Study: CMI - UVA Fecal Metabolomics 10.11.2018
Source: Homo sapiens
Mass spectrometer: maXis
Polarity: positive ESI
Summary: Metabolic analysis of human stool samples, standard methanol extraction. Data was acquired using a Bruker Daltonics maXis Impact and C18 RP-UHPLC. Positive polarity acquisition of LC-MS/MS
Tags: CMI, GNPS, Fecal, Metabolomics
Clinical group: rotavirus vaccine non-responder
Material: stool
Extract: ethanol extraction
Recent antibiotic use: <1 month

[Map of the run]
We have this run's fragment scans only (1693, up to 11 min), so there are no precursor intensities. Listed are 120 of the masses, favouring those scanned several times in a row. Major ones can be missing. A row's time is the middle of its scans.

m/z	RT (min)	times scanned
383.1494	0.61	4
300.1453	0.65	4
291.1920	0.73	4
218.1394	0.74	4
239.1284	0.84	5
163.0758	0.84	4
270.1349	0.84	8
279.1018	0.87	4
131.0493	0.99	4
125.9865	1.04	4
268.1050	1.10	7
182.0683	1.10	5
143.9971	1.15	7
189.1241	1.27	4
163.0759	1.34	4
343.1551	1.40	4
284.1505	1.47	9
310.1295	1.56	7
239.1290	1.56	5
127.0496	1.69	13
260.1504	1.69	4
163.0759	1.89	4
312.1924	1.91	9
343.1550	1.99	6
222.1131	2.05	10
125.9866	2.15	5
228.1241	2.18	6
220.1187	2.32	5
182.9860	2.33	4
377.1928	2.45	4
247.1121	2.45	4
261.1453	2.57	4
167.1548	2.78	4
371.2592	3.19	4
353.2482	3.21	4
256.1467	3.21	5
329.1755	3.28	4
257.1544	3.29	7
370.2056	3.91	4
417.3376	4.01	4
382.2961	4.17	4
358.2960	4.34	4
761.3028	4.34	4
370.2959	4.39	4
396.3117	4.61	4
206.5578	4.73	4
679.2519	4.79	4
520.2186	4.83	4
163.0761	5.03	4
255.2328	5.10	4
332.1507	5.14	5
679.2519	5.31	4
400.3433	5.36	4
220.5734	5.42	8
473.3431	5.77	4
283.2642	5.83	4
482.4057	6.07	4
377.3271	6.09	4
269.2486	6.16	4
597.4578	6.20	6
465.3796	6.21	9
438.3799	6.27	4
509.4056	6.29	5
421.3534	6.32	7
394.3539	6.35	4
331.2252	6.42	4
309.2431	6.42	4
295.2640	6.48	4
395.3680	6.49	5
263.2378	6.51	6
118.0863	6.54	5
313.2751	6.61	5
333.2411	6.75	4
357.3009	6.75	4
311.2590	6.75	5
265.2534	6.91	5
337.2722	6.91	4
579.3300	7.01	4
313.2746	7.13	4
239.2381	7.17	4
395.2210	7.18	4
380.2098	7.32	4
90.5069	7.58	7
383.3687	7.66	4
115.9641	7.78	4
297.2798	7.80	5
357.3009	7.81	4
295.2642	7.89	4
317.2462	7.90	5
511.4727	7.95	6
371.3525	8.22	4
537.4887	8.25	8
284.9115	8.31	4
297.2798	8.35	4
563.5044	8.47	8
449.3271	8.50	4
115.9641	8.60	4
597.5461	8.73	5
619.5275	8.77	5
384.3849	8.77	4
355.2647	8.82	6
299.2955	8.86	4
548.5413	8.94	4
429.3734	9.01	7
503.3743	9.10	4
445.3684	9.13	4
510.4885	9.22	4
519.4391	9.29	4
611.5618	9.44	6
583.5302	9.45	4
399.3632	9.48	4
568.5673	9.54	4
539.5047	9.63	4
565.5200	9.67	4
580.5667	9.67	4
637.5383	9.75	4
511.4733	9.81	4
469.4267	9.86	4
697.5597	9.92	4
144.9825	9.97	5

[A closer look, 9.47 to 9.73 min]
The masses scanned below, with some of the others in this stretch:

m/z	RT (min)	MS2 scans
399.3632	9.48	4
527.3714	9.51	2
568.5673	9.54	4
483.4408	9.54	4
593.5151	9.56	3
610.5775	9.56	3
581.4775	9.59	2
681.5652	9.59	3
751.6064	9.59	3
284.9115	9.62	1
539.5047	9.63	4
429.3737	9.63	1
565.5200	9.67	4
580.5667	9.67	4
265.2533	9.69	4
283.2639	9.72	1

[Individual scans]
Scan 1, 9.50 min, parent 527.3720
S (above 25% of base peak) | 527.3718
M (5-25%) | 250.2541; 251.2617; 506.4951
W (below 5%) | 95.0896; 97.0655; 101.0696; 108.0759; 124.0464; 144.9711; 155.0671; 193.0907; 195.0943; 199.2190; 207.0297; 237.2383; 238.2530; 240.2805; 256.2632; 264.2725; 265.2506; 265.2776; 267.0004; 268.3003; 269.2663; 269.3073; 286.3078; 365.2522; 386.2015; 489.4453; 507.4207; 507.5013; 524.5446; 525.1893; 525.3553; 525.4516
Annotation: By mass alone: 97.0655 C6H9O+.

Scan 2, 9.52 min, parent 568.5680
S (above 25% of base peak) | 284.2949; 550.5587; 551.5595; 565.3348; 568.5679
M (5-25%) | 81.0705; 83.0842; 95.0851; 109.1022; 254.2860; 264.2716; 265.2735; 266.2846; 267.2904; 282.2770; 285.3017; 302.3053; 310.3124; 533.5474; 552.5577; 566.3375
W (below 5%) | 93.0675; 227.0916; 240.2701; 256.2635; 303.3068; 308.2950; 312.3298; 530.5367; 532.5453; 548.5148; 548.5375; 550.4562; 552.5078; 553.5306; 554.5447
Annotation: A weak lead: Cer 36:0;O2, C36H73NO3, [M+H]+. (p = 0.53).
Peaks: 81.0705 = C6H9+; 95.0851 = C7H11+; 109.1022 = C8H13+; 240.2701 = C16H34N+; 256.2635 = C16H34NO+; 266.2846 = C18H36N+; 284.2949 = C18H38NO+; 302.3053 = C18H40NO2+; 310.3124 = C20H40NO+; 550.5587 = C36H72NO2+ (loss of H2O); 568.5679 = precursor

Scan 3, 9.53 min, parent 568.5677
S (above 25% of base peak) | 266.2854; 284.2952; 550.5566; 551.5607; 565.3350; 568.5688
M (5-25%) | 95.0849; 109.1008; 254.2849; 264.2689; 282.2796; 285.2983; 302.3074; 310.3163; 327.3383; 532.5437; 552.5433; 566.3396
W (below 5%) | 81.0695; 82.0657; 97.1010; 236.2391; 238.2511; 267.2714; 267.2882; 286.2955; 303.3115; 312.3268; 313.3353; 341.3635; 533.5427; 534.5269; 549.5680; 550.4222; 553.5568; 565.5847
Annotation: Likely the lipid Cer 36:0;O2 (C36H73NO3, [M+H]+). (p = 0.86).
Peaks: 81.0695 = C6H9+; 95.0849 = C7H11+; 97.1010 = C7H13+; 109.1008 = C8H13+; 254.2849 = C17H36N+; 264.2689 = C18H34N+; 266.2854 = C18H36N+; 282.2796 = C18H36NO+; 284.2952 = C18H38NO+; 302.3074 = C18H40NO2+; 312.3268 = C20H42NO+; 532.5437 = C36H70NO+ (loss of 2 H2O); 550.5566 = C36H72NO2+ (loss of H2O); 568.5688 = precursor

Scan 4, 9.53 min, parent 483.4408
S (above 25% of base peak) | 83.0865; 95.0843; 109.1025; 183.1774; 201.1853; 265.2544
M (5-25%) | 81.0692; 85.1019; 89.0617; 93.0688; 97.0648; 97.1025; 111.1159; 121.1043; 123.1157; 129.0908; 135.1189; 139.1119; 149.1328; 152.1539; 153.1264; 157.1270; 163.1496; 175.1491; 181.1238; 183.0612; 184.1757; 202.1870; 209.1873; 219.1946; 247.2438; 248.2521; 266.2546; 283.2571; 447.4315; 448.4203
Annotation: The ion is C30H59O4+. This scan alone may not settle the call.

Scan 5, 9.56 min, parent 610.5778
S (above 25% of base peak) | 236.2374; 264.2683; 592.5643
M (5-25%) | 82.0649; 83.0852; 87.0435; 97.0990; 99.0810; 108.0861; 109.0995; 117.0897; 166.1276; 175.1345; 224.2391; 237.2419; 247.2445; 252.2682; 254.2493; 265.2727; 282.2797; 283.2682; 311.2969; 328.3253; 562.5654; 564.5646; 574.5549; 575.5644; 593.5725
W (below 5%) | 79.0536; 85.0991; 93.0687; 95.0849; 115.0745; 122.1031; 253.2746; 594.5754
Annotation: C38H76NO4+; most likely C38H75NO4 as [M+H]+. No structure assigned. (p = 0.92). Likely class: Sphingolipids.
Peaks: 79.0536 = C6H7+; 82.0649 = C5H8N+; 83.0852 = C6H11+; 87.0435 = C4H7O2+; 99.0810 = C6H11O+; 236.2374 = C16H30N+; 252.2682 = C17H34N+; 254.2493 = C16H32NO+; 264.2683 = C18H34N+; 282.2797 = C18H36NO+; 574.5549 = C38H72NO2+ (loss of 2 H2O)

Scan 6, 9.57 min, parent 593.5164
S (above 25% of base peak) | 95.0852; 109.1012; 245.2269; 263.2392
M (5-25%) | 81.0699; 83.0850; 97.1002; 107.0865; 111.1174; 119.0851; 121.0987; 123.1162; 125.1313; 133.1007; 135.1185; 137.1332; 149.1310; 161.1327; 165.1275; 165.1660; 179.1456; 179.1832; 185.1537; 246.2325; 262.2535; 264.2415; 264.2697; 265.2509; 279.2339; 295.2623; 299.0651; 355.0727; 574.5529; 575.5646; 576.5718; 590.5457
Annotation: C37H69O5+; most likely C37H68O5 as [M+H]+. No structure assigned.

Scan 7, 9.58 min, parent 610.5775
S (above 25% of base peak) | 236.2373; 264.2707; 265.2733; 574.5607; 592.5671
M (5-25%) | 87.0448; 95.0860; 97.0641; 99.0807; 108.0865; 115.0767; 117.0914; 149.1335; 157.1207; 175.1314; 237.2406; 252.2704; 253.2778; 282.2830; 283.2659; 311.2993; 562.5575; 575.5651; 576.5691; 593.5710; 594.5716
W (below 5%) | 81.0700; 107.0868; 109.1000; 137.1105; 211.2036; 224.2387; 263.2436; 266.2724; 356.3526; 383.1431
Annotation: Ion formula probably C38H76NO4+. This ion alone may not settle the call.

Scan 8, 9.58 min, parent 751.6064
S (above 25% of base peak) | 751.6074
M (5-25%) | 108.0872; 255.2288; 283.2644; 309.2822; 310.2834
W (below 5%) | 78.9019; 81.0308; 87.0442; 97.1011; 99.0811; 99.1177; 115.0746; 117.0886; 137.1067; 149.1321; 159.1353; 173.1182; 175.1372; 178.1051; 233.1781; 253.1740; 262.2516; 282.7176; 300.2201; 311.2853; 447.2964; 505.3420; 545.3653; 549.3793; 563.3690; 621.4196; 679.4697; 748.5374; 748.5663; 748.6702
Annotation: By mass alone: 173.1182 C9H17O3+, 149.1321 C11H17+, 99.1177 C7H15+, 99.0811 C6H11O+, 97.1011 C7H13+, 87.0442 C4H7O2+.

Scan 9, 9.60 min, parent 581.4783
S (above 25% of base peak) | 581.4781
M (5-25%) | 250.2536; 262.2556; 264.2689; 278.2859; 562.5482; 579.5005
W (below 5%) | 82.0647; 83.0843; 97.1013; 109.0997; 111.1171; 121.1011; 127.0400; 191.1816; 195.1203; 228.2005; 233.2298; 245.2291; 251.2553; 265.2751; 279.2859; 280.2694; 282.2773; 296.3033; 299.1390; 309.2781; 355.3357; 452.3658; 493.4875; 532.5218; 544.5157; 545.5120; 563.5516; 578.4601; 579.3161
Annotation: By mass alone: 127.0400 C6H7O3+, 121.1011 C9H13+, 111.1171 C8H15+, 97.1013 C7H13+, 82.0647 C5H8N+.

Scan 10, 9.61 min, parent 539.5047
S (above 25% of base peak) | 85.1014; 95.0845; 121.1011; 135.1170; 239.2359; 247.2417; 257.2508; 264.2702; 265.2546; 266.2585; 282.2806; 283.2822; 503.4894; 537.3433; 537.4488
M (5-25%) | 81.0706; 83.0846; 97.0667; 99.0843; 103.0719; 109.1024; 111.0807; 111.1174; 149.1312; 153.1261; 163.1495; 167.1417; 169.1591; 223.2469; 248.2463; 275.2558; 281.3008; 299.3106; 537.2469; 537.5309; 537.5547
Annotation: The ion is C34H67O4+. This scan alone may not settle the call.

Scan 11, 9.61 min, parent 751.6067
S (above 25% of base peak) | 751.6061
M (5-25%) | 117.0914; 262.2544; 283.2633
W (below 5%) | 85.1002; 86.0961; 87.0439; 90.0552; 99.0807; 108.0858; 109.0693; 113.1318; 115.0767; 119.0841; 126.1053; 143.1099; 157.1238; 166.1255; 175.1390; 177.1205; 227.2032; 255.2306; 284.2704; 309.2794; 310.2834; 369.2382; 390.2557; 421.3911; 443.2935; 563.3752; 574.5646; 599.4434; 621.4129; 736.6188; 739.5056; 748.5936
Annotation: By mass alone: 117.0914 C6H13O2+, 99.0807 C6H11O+, 90.0552 C3H8NO2+, 87.0439 C4H7O2+, 86.0961 C5H12N+.

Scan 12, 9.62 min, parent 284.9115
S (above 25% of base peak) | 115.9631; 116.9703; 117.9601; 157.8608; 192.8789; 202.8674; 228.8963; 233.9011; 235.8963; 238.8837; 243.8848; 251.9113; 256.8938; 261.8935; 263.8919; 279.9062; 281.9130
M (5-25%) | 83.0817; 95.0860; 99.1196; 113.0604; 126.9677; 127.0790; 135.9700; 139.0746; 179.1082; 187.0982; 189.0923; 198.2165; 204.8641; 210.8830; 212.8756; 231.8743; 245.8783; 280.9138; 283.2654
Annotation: Reads as inorganic or metal-containing ion. (p = 0.65)

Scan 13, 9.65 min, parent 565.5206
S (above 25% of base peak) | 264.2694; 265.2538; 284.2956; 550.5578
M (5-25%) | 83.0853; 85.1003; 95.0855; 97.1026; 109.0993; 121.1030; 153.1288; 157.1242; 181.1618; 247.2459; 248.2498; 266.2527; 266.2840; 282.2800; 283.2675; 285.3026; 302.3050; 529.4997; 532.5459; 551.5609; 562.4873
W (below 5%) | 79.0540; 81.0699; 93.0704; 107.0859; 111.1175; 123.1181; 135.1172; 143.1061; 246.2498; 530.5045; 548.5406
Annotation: The ion is C36H69O4+. This scan alone may not settle the call. Much of the strong signal is not assigned to this ion.

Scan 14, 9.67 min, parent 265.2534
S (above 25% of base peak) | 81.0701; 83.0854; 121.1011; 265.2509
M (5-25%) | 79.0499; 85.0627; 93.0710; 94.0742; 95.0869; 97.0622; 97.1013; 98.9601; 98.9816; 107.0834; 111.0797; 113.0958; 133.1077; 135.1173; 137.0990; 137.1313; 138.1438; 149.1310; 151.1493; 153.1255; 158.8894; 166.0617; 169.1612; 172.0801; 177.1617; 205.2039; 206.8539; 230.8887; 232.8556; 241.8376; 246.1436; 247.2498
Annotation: By mass alone: 135.1173 C10H15+, 121.1011 C9H13+, 97.1013 C7H13+, 83.0854 C6H11+, 81.0701 C6H9+. Tentative formulas, best first: C18H33O+, score 0.35.

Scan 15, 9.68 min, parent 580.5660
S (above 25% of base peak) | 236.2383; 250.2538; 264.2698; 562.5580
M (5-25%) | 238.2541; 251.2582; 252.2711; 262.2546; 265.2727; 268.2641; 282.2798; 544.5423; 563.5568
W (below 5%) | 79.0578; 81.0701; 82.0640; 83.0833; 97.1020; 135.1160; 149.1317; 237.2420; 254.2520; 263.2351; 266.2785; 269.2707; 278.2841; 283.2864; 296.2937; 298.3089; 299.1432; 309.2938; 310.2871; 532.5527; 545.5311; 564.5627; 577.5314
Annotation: ceramide; Cer 37:1;O2; C37H73NO3; [M+H]+.
Peaks: 236.2383 = C16H30N+; 238.2541 = C16H32N+; 250.2538 = C17H32N+; 262.2546 = C18H32N+; 264.2698 = C18H34N+; 268.2641 = C17H34NO+; 278.2841 = C19H36N+; 282.2798 = C18H36NO+; 562.5580 = C37H72NO2+ (loss of H2O)

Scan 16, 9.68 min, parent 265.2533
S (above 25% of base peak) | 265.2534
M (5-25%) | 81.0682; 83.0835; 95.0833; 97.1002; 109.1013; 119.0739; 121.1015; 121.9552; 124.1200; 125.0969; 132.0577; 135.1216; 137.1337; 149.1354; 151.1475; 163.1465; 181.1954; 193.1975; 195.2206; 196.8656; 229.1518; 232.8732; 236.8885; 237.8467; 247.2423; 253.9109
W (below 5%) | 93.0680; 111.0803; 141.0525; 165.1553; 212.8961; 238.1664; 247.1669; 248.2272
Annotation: The ion is C18H33O+.

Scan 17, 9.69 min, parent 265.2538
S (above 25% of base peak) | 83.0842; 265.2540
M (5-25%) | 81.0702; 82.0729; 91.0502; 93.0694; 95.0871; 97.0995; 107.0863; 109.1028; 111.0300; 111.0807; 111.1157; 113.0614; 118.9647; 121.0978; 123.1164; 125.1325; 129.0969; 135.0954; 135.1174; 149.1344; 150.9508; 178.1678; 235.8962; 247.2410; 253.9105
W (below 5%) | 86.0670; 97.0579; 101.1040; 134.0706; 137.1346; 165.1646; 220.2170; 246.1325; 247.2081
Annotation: The ion is C18H33O+.

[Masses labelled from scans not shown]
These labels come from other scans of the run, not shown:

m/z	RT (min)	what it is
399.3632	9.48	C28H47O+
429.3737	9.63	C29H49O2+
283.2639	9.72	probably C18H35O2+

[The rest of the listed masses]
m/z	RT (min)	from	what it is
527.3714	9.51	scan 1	unassigned
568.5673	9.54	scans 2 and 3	likely Cer 36:0;O2, C36H73NO3 [M+H]+
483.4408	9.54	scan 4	probably C30H59O4+
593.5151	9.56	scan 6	probably C37H68O5 [M+H]+
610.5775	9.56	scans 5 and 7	probably C38H75NO4 [M+H]+
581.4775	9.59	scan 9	unassigned
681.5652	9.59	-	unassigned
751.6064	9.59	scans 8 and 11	unassigned
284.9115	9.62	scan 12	probably an inorganic or metal-containing ion
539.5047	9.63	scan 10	probably C34H67O4+
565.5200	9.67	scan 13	probably C36H69O4+ (the spectrum may be mixed)
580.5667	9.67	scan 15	Cer 37:1;O2, C37H73NO3 [M+H]+
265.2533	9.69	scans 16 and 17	probably C18H33O+